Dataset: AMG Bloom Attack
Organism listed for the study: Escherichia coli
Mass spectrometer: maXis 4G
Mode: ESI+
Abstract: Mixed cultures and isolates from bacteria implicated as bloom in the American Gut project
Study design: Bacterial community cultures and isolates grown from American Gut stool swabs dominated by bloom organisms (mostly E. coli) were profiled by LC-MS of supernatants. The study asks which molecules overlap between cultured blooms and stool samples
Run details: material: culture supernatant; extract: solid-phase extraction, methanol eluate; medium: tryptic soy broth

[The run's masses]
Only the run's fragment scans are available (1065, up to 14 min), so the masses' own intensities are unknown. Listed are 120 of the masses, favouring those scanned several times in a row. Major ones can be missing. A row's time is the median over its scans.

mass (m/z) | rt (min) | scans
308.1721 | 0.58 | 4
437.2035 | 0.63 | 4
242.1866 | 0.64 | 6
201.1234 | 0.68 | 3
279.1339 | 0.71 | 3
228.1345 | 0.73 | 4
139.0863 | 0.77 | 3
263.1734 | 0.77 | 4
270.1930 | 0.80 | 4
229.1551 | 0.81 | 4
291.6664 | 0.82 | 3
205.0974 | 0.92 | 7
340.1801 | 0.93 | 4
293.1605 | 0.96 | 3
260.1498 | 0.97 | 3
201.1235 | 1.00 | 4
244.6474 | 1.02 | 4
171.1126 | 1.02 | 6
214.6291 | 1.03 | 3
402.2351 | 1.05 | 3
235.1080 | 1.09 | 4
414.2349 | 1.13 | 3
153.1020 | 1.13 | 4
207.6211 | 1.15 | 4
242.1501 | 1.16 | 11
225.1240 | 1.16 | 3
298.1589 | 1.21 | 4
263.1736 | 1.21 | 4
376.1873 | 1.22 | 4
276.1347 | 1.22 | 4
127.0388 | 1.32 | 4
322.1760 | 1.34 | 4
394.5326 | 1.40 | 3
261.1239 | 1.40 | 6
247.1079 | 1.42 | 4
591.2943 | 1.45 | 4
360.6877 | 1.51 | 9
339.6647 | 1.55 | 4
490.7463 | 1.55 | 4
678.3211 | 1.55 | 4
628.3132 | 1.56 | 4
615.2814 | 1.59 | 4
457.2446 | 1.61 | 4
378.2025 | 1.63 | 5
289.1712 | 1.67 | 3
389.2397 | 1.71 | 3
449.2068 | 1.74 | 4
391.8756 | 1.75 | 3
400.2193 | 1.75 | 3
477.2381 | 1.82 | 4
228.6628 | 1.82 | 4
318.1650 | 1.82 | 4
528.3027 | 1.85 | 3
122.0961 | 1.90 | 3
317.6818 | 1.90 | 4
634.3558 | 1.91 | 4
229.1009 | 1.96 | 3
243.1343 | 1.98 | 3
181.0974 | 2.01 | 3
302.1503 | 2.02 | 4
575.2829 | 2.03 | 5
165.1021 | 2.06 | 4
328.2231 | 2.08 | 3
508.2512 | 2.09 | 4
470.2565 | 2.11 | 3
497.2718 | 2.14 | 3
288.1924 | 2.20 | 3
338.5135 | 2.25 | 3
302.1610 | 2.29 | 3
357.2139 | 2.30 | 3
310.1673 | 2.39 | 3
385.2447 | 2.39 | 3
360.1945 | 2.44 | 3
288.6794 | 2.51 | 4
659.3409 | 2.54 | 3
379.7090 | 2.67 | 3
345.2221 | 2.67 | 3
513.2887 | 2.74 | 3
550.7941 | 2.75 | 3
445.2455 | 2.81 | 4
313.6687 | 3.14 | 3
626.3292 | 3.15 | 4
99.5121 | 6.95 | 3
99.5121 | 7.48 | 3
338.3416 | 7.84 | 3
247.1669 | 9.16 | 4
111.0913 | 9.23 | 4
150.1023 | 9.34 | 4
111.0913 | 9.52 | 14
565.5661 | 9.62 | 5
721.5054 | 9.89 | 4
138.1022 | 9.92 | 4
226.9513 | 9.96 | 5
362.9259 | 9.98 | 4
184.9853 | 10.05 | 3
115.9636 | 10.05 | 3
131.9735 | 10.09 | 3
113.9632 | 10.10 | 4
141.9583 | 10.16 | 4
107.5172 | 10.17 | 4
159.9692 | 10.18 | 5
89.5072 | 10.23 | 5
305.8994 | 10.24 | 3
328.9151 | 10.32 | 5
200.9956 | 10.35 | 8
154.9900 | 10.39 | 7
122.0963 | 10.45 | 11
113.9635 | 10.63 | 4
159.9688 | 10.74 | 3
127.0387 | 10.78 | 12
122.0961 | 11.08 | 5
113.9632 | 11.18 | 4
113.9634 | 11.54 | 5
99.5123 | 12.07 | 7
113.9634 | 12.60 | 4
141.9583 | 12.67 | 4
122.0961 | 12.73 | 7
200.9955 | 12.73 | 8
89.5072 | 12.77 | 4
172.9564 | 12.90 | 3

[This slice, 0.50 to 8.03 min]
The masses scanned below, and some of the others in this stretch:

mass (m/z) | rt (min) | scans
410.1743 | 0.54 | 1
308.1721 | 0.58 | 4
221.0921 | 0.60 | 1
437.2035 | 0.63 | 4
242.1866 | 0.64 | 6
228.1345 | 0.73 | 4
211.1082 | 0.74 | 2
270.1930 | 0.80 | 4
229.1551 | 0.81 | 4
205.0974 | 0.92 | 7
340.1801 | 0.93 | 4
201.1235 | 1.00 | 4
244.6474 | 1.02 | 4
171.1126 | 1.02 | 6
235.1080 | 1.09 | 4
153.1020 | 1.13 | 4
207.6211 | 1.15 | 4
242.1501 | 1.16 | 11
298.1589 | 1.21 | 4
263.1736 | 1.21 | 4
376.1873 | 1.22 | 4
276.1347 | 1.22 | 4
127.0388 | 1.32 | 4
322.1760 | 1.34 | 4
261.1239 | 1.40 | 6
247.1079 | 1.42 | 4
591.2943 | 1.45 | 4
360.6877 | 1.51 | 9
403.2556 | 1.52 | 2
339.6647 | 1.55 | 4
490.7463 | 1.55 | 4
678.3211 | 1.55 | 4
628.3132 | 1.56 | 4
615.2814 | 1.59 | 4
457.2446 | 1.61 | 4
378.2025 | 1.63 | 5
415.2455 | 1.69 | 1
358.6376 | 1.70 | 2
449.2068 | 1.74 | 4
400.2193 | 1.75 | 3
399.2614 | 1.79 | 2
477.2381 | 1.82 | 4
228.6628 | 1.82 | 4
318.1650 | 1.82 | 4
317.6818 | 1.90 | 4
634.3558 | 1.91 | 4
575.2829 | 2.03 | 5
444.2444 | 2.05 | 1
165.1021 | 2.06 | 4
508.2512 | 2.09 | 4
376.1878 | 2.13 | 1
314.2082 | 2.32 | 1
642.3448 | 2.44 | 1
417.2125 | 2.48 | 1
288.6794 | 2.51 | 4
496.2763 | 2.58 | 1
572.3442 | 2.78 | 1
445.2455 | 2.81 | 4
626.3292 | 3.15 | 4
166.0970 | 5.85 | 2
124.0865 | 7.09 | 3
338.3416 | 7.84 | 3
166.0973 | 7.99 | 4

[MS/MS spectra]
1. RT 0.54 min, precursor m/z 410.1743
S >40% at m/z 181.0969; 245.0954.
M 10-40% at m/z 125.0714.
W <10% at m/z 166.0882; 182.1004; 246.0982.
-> Ion C19H28N3O5S+, likely [M+H]+ of C19H27N3O5S; structure open. Likely class: Polypeptides.
Ranked candidates for C19H27N3O5S [M+H]+:
- CS(=O)CCC(NC(=O)C1CCCN1)C(=O)NC(Cc1ccccc1)C(=O)O (in silico), p=0.15
- CS(=O)CCC(N)C(=O)N1CCCC1C(=O)NC(Cc1ccccc1)C(=O)O (in silico), p=0.05
- other, p=0.80
Peaks:
- 125.0714: C6H9N2O+
- 166.0882: C6H16NO2S+
- 181.0969: C9H13N2O2+

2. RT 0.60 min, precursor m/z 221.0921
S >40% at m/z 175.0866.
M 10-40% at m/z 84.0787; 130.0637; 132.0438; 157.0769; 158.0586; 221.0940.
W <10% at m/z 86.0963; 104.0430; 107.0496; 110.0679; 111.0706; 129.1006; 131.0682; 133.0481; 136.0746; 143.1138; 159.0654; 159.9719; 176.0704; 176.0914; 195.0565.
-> Ion C11H13N2O3+, likely [M+H]+ of C11H12N2O3; structure open.
Ranked candidates:
- Oxindolylalanine, NC(CC1C(=O)Nc2ccccc21)C(=O)O as [M+H]+, p=0.10
- 2-hydroxy-tryptophan, NC(Cc1c(O)[nH]c2ccccc12)C(=O)O as [M+H]+, p=0.06
- NC(Cc1cccc(CC(=O)NO)c1)C(=O)O as [M+H-H2O]+, p=0.03
- other, p=0.81
Peaks:
- 107.0496: C7H7O+ (loss of C4H6N2O2)
- 130.0637: C9H8N+ (loss of C2H5NO3)
- 132.0438: C8H6NO+ (loss of C3H7NO2)
- 136.0746: C8H10NO+ (loss of C3H3NO2)
- 157.0769: C10H9N2+ (loss of CH2O2 + H2O)
- 158.0586: C10H8NO+ (loss of CH5NO2)
- 175.0866: C10H11N2O+ (loss of CH2O2)
- 176.0704: C10H10NO2+ (loss of CH3NO)
- 221.0940: C11H13N2O3+ (precursor)

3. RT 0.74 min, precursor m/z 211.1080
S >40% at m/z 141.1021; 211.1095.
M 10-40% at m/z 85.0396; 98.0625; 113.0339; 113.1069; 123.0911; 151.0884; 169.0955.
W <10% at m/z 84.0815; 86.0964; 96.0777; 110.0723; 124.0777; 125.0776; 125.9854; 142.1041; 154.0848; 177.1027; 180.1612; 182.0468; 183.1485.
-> The ion is C10H15N2O3+. Likely class: Carboxylic acids and derivatives. Possibly formed in the source.
Peaks:
- 84.0815: C5H10N+ (loss of C5H5NO3)
- 85.0396: C3H5N2O+ (loss of C7H10O2)
- 86.0964: C5H12N+ (loss of C5H3NO3)
- 113.0339: C4H5N2O2+ (loss of C6H10O)
- 113.1069: C6H13N2+ (loss of C4H2O3)
- 123.0911: C7H11N2+ (loss of C3H4O3)
- 141.1021: C7H13N2O+ (loss of C3H2O2)
- 154.0848: C8H12NO2+ (loss of C2H3NO)
- 169.0955: C8H13N2O2+ (loss of C2H2O)
- 211.1095: C10H15N2O3+ (precursor)

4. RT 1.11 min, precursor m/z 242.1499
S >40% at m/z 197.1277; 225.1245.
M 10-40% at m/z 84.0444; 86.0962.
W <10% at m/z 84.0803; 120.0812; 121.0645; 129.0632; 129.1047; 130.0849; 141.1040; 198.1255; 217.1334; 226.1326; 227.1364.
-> The ion is C11H20N3O3+. Likely class: Carboxylic acids and derivatives.
Peaks:
- 84.0444: C4H6NO+ (loss of C7H14N2O2)
- 84.0803: C5H10N+ (loss of C6H10N2O3)
- 86.0962: C5H12N+ (loss of C6H8N2O3)
- 120.0812: C8H10N+ (loss of C3H10N2O3)
- 121.0645: C8H9O+ (loss of C3H11N3O2)
- 130.0849: C6H12NO2+ (loss of C5H8N2O)
- 197.1277: C10H17N2O2+ (loss of CH3NO)
- 225.1245: C11H17N2O3+ (loss of NH3)

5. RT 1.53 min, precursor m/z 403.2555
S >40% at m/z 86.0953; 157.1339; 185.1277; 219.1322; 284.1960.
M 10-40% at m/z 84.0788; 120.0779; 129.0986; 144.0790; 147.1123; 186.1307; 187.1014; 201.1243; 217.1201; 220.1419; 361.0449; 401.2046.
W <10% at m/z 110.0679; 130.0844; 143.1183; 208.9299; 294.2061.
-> Ion C18H35N4O6+, likely [M+H]+ of C18H34N4O6; structure open. Likely class: Polypeptides.
Peaks:
- 86.0953: C5H12N+
- 143.1183: C7H15N2O+
- 144.0790: C10H10N+
- 147.1123: C6H15N2O2+
- 157.1339: C8H17N2O+
- 185.1277: C9H17N2O2+
- 201.1243: C9H17N2O3+
- 219.1322: C9H19N2O4+ (loss of C9H16N2O2)
- 284.1960: C14H26N3O3+ (loss of C4H9NO3)
- 294.2061: C17H28NO3+ (loss of CH7N3O3)

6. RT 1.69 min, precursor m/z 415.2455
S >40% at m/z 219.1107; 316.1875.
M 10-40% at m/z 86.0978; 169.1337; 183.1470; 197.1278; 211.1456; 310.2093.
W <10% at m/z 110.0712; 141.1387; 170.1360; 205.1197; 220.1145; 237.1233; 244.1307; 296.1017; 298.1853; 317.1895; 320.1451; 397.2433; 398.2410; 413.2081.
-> Fragments with one fitting formula: 141.1387 C8H17N2+, 86.0978 C5H12N+. Tentative formulas, best first: C19H32N6NaO3+, score 0.31.

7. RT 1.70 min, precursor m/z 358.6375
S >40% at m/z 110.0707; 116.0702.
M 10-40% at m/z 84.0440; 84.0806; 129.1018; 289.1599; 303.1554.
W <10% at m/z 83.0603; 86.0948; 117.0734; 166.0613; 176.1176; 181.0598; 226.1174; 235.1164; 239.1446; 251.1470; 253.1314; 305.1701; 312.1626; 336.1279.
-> Fragments with one fitting formula: 116.0702 C5H10NO2+, 86.0948 C5H12N+, 84.0806 C5H10N+.

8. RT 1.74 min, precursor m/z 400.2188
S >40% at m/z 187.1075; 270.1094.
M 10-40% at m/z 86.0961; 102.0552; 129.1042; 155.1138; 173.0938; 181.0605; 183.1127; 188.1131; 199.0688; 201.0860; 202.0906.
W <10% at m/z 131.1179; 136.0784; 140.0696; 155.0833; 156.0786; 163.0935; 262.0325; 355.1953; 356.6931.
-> Ion C17H30N5O6+, likely [M+H]+ of C17H29N5O6; structure open.
Peaks:
- 86.0961: C5H12N+
- 102.0552: C4H8NO2+
- 131.1179: C6H15N2O+
- 140.0696: C7H10NO2+
- 181.0605: C8H9N2O3+
- 183.1127: C9H15N2O2+
- 187.1075: C8H15N2O3+
- 201.0860: C8H13N2O4+ (loss of C9H17N3O2)
- 355.1953: C16H27N4O5+ (loss of CH3NO)

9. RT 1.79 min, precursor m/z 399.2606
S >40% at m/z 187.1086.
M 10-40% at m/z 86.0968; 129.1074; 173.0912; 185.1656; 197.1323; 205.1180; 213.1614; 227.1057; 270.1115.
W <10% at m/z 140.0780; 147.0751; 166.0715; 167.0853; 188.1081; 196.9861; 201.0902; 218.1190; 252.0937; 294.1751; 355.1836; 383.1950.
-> Ion C19H35N4O5+, likely [M+H]+ of C19H34N4O5; structure open. Likely class: Polypeptides. This scan alone may not settle the call.
Peaks:
- 86.0968: C5H12N+
- 147.0751: C5H11N2O3+
- 166.0715: C5H12NO5+
- 167.0853: C13H11+
- 173.0912: C7H13N2O3+
- 185.1656: C10H21N2O+
- 187.1086: C8H15N2O3+
- 188.1081: C12H14NO+
- 197.1323: C15H17+
- 201.0902: C13H13O2+
- 205.1180: C8H17N2O4+ (loss of C11H18N2O)
- 218.1190: C13H16NO2+

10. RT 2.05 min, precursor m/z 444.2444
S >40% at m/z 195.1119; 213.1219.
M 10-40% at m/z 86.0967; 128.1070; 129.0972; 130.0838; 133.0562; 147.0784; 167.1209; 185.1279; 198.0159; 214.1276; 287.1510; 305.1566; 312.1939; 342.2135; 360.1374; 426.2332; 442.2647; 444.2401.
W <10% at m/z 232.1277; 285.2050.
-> Ion C19H34N5O7+, likely [M+H]+ of C19H33N5O7; structure open. This scan alone may not settle the call.
Peaks:
- 86.0967: C5H12N+
- 128.1070: C7H14NO+
- 185.1279: C9H17N2O2+
- 195.1119: C10H15N2O2+
- 213.1219: C10H17N2O3+
- 232.1277: C9H18N3O4+
- 305.1566: C14H25O7+ (loss of C5H9N5)
- 342.2135: C15H28N5O4+ (loss of C4H6O3)
- 426.2332: C19H32N5O6+ (loss of H2O)
- 444.2401: C19H34N5O7+ (precursor)

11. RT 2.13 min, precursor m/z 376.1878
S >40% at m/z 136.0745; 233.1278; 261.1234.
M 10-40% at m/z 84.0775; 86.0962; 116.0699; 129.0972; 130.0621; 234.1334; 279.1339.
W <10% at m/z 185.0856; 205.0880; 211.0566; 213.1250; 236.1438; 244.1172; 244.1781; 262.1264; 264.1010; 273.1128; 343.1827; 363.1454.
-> Ion C19H26N3O5+, likely [M+H]+ of C19H25N3O5; structure open.
Ranked candidates for C19H25N3O5 [M+H]+:
- Pro-Tyr-Pro, O=C(NC(Cc1ccc(O)cc1)C(=O)N1CCCC1C(=O)O)C1CCCN1, p=0.42
- Tyr-Pro-Pro, NC(Cc1ccc(O)cc1)C(=O)N1CCCC1C(=O)N1CCCC1C(=O)O, p=0.04
- other, p=0.54
Peaks:
- 86.0962: C5H12N+
- 116.0699: C5H10NO2+
- 136.0745: C8H10NO+
- 233.1278: C13H17N2O2+ (loss of C6H9NO3)
- 236.1438: C17H18N+ (loss of C2H8N2O5)
- 244.1172: C11H18NO5+ (loss of C8H8N2)
- 261.1234: C14H17N2O3+ (loss of C5H9NO2)
- 264.1010: C17H14NO2+
- 273.1128: C16H17O4+ (loss of C3H9N3O)
- 279.1339: C14H19N2O4+ (loss of C5H7NO)

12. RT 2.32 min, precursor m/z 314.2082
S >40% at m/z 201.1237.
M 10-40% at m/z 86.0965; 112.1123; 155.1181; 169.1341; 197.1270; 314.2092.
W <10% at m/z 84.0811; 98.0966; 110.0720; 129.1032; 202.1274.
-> The ion is C15H28N3O4+.
Peaks:
- 84.0811: C5H10N+
- 86.0965: C5H12N+
- 98.0966: C6H12N+
- 110.0720: C5H8N3+
- 112.1123: C7H14N+
- 129.1032: C6H13N2O+ (loss of C9H15NO3)
- 155.1181: C8H15N2O+ (loss of C7H13NO3)
- 169.1341: C9H17N2O+ (loss of C6H11NO3)
- 197.1270: C10H17N2O2+ (loss of C5H11NO2)
- 201.1237: C9H17N2O3+ (loss of C6H11NO)
- 314.2092: C15H28N3O4+ (precursor)

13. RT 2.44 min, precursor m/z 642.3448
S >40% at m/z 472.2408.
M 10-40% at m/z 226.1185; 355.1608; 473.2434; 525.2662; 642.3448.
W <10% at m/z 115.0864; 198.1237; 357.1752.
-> Ion C28H48N7O10+, likely [M+H]+ of C28H47N7O10; structure open.
Peaks:
- 115.0864: C5H11N2O+
- 198.1237: C9H16N3O2+
- 226.1185: C10H16N3O3+
- 642.3448: C28H48N7O10+ (precursor)

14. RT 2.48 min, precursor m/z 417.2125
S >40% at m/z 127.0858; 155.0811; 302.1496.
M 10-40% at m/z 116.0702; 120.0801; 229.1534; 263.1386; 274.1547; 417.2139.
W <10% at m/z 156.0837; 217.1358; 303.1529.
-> Ion C21H29N4O5+, likely [M+H]+ of C21H28N4O5; structure open. Likely class: Polypeptides.
Ranked candidates for C21H28N4O5 [M+H]+:
- NCC(=O)N1CCCC1C(=O)NC(Cc1ccccc1)C(=O)N1CCCC1C(=O)O (in silico), p=0.16
- other, p=0.84
Peaks:
- 116.0702: C5H10NO2+
- 120.0801: C8H10N+
- 127.0858: C6H11N2O+
- 155.0811: C7H11N2O2+
- 229.1534: C11H21N2O3+ (loss of C10H8N2O2)
- 263.1386: C14H19N2O3+ (loss of C7H10N2O2)
- 274.1547: C15H20N3O2+ (loss of C6H9NO3)
- 302.1496: C16H20N3O3+ (loss of C5H9NO2)
- 417.2139: C21H29N4O5+ (precursor)

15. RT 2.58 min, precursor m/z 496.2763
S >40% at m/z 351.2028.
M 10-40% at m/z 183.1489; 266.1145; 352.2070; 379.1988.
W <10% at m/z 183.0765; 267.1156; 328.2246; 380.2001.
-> Ion C23H38N5O7+, likely [M+H]+ of C23H37N5O7; structure open. Likely class: Polypeptides.
Ranked candidates for C23H37N5O7 [M+H]+:
- CCC(C)C(NC(=O)C1CCCN1C(=O)CNC(=O)C1CCC(=O)N1)C(=O)NC(C(=O)O)C(C)C (in silico), p=0.15
- CC(C)CC(NC(=O)C1CCCN1C(=O)CNC(=O)C1CCC(=O)N1)C(=O)NC(C(=O)O)C(C)C (in silico), p=0.04
- other, p=0.81
Peaks:
- 183.0765: C8H11N2O3+
- 183.1489: C10H19N2O+
- 379.1988: C18H27N4O5+ (loss of C5H11NO2)

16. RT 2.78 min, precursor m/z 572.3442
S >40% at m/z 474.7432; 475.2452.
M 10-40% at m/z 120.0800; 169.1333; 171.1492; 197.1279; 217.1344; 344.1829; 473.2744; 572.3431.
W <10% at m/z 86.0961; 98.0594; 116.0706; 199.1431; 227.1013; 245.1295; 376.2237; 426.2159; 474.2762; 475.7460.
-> The ion is C30H46N5O6+. Likely class: Polypeptides.
Peaks:
- 86.0961: C5H12N+
- 98.0594: C5H8NO+
- 116.0706: C5H10NO2+
- 120.0800: C8H10N+
- 169.1333: C9H17N2O+
- 171.1492: C9H19N2O+
- 197.1279: C10H17N2O2+
- 199.1431: C10H19N2O2+
- 217.1344: C13H17N2O+
- 227.1013: C10H15N2O4+
- 473.2744: C25H37N4O5+ (loss of C5H9NO)
- 572.3431: C30H46N5O6+ (precursor)

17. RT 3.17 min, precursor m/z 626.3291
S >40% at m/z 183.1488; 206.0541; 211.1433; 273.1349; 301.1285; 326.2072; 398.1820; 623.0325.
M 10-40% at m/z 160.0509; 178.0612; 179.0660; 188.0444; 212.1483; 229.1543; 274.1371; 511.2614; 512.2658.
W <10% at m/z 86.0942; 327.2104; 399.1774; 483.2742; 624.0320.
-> Ion C31H44N7O7+, likely [M+H]+ of C31H43N7O7; structure open. Likely class: Carboxylic acids and derivatives.
Peaks:
- 160.0509: C8H6N3O+
- 178.0612: C8H8N3O2+
- 183.1488: C10H19N2O+
- 188.0444: C9H6N3O2+
- 211.1433: C11H19N2O2+
- 229.1543: C11H21N2O3+
- 398.1820: C20H24N5O4+
- 511.2614: C26H35N6O5+ (loss of C5H9NO2)

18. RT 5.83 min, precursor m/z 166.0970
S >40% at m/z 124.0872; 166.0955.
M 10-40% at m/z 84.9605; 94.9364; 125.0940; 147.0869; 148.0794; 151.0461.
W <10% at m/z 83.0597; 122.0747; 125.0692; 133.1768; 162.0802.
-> Ion C8H12N3O+, likely [M+H]+ of C8H11N3O; structure open. Likely class: Organonitrogen compounds.
Peaks:
- 83.0597: C4H7N2+ (loss of C4H5NO)
- 124.0872: C6H10N3+ (loss of C2H2O)
- 125.0692: C6H9N2O+ (loss of C2H3N)
- 166.0955: C8H12N3O+ (precursor)

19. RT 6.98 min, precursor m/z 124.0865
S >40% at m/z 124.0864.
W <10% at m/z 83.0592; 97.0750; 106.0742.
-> The ion is C6H10N3+.
Peaks:
- 83.0592: C4H7N2+ (loss of C2H3N)
- 97.0750: C5H9N2+ (loss of HCN)
- 124.0864: C6H10N3+ (precursor)

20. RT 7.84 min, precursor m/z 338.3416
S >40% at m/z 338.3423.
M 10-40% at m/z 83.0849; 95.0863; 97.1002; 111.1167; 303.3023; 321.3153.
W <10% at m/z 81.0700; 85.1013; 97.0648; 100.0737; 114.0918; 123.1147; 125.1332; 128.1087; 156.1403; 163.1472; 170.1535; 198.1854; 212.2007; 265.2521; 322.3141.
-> Ion C22H44NO+, likely [M+H]+ of C22H43NO; structure open. Likely class: Fatty Acyls.
Peaks:
- 81.0700: C6H9+
- 83.0849: C6H11+
- 85.1013: C6H13+
- 95.0863: C7H11+
- 97.0648: C6H9O+
- 97.1002: C7H13+
- 111.1167: C8H15+
- 114.0918: C6H12NO+
- 125.1332: C9H17+
- 163.1472: C12H19+
- 170.1535: C10H20NO+ (loss of C12H24)
- 198.1854: C12H24NO+ (loss of C10H20)
- 212.2007: C13H26NO+ (loss of C9H18)
- 265.2521: C18H33O+ (loss of C4H11N)
- 303.3023: C22H39+ (loss of H2O + NH3)
- 321.3153: C22H41O+ (loss of NH3)
- 338.3423: C22H44NO+ (precursor)

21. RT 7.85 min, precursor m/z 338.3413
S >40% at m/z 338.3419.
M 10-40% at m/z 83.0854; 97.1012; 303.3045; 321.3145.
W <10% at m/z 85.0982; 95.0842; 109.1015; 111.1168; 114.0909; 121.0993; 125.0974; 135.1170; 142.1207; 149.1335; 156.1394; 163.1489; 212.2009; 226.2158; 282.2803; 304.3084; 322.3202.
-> [M+H]+ of FA 22:1 amide, C22H43NO; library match, given at the level the spectrum supports. Belongs to fatty acid amide.
Peaks:
- 83.0854: C6H11+
- 95.0842: C7H11+
- 97.1012: C7H13+
- 109.1015: C8H13+
- 111.1168: C8H15+
- 114.0909: C6H12NO+
- 121.0993: C9H13+
- 125.0974: C8H13O+
- 135.1170: C10H15+
- 142.1207: C8H16NO+ (loss of C14H28)
- 149.1335: C11H17+
- 156.1394: C9H18NO+ (loss of C13H26)
- 163.1489: C12H19+
- 212.2009: C13H26NO+ (loss of C9H18)
- 226.2158: C14H28NO+ (loss of C8H16)
- 282.2803: C18H36NO+ (loss of C4H8)
- 303.3045: C22H39+ (loss of H2O + NH3)
- 321.3145: C22H41O+ (loss of NH3)
- 338.3419: C22H44NO+ (precursor)

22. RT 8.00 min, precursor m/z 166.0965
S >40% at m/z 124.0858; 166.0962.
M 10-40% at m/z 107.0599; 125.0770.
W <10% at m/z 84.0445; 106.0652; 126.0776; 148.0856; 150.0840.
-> Ion C8H12N3O+, likely [M+H]+ of C8H11N3O; structure open. Likely class: Organonitrogen compounds.
Ranked candidates for C8H11N3O [M+H]+:
- N-(2,5-dimethylpyrimidin-4-yl)acetamide, CC(=O)Nc1nc(C)ncc1C (in silico), p=0.08
- N-(2,6-dimethylpyrimidin-4-yl)acetamide, CC(=O)Nc1cc(C)nc(C)n1 (in silico), p=0.06
- N-(4,6-dimethylpyrimidin-2-yl)acetamide, CC(=O)Nc1nc(C)cc(C)n1, p=0.06
- other, p=0.80
Peaks:
- 84.0445: C4H6NO+ (loss of C4H6N2)
- 106.0652: C7H8N+ (loss of CH4N2O)
- 107.0599: C6H7N2+ (loss of C2H5NO)
- 124.0858: C6H10N3+ (loss of C2H2O)
- 148.0856: C8H10N3+ (loss of H2O)
- 166.0962: C8H12N3O+ (precursor)

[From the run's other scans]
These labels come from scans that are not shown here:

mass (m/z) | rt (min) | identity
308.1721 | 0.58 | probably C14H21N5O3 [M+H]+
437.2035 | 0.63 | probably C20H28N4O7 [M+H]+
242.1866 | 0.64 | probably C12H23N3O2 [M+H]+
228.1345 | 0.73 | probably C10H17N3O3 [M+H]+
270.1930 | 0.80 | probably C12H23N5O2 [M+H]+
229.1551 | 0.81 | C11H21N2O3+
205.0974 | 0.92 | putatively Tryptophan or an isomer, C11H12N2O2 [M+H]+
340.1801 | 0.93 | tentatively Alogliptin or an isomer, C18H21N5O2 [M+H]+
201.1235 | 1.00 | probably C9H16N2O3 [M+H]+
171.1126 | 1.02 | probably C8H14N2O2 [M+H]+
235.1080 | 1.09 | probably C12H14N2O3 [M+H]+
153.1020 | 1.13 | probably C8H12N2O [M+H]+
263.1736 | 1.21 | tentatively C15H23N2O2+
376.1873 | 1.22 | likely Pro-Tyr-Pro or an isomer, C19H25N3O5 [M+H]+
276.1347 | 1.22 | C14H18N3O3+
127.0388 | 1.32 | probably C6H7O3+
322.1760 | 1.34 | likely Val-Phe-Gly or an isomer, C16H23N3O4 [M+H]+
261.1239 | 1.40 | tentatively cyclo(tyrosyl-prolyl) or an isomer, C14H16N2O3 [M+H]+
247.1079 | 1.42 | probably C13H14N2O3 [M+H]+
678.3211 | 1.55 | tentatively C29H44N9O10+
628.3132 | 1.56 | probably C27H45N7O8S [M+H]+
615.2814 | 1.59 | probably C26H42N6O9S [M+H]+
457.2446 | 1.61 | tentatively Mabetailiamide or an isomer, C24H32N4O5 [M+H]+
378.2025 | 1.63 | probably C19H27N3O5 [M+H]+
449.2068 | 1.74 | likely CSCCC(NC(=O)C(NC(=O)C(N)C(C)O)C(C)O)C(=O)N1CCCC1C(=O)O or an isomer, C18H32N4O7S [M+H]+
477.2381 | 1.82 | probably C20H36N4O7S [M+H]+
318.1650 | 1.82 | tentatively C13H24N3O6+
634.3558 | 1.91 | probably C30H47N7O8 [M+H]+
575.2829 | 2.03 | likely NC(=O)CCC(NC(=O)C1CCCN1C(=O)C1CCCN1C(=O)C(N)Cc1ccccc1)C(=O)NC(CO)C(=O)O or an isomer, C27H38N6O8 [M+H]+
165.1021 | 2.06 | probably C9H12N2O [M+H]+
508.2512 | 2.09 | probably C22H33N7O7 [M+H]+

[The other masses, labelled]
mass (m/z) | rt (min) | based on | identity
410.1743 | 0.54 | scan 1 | probably C19H27N3O5S [M+H]+
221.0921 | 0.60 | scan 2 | probably C11H12N2O3 [M+H]+
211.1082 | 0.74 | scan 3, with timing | probably [M+H-NH3]+ of the molecule that gives 228.1345 (C10H17N3O3)
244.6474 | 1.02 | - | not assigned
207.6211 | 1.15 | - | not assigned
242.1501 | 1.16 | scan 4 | C11H20N3O3+
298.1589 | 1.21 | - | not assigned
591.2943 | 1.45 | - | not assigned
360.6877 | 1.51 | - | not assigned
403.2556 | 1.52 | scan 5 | probably C18H34N4O6 [M+H]+
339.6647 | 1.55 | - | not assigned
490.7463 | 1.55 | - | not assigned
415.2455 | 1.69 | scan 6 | not assigned
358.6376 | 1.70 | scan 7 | not assigned
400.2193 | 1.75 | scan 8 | probably C17H29N5O6 [M+H]+
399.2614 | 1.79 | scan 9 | probably C19H34N4O5 [M+H]+
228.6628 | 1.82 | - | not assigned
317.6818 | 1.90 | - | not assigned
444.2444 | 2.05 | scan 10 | probably C19H33N5O7 [M+H]+
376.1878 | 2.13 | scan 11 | probably C19H25N3O5 [M+H]+
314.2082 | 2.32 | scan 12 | C15H28N3O4+
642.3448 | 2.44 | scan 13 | probably C28H47N7O10 [M+H]+
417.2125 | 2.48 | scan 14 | probably C21H28N4O5 [M+H]+
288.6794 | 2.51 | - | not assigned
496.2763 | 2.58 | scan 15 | probably C23H37N5O7 [M+H]+
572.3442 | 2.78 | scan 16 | C30H46N5O6+
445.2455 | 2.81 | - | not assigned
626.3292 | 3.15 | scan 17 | probably C31H43N7O7 [M+H]+
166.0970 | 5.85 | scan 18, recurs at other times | probably C8H11N3O [M+H]+ (perhaps background, or a peak's tail)
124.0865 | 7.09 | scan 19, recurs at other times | C6H10N3+ (perhaps background, or a peak's tail)
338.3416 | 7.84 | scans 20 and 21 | putatively FA 22:1 amide, C22H43NO [M+H]+, usually a lab contaminant
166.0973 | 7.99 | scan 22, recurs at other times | probably C8H11N3O [M+H]+ (perhaps background, or a peak's tail)

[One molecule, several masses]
- At 0.73 min, 2 masses probably come from one molecule, C10H17N3O3: 228.1345 [M+H]+ and 211.1082 [M+H-NH3]+.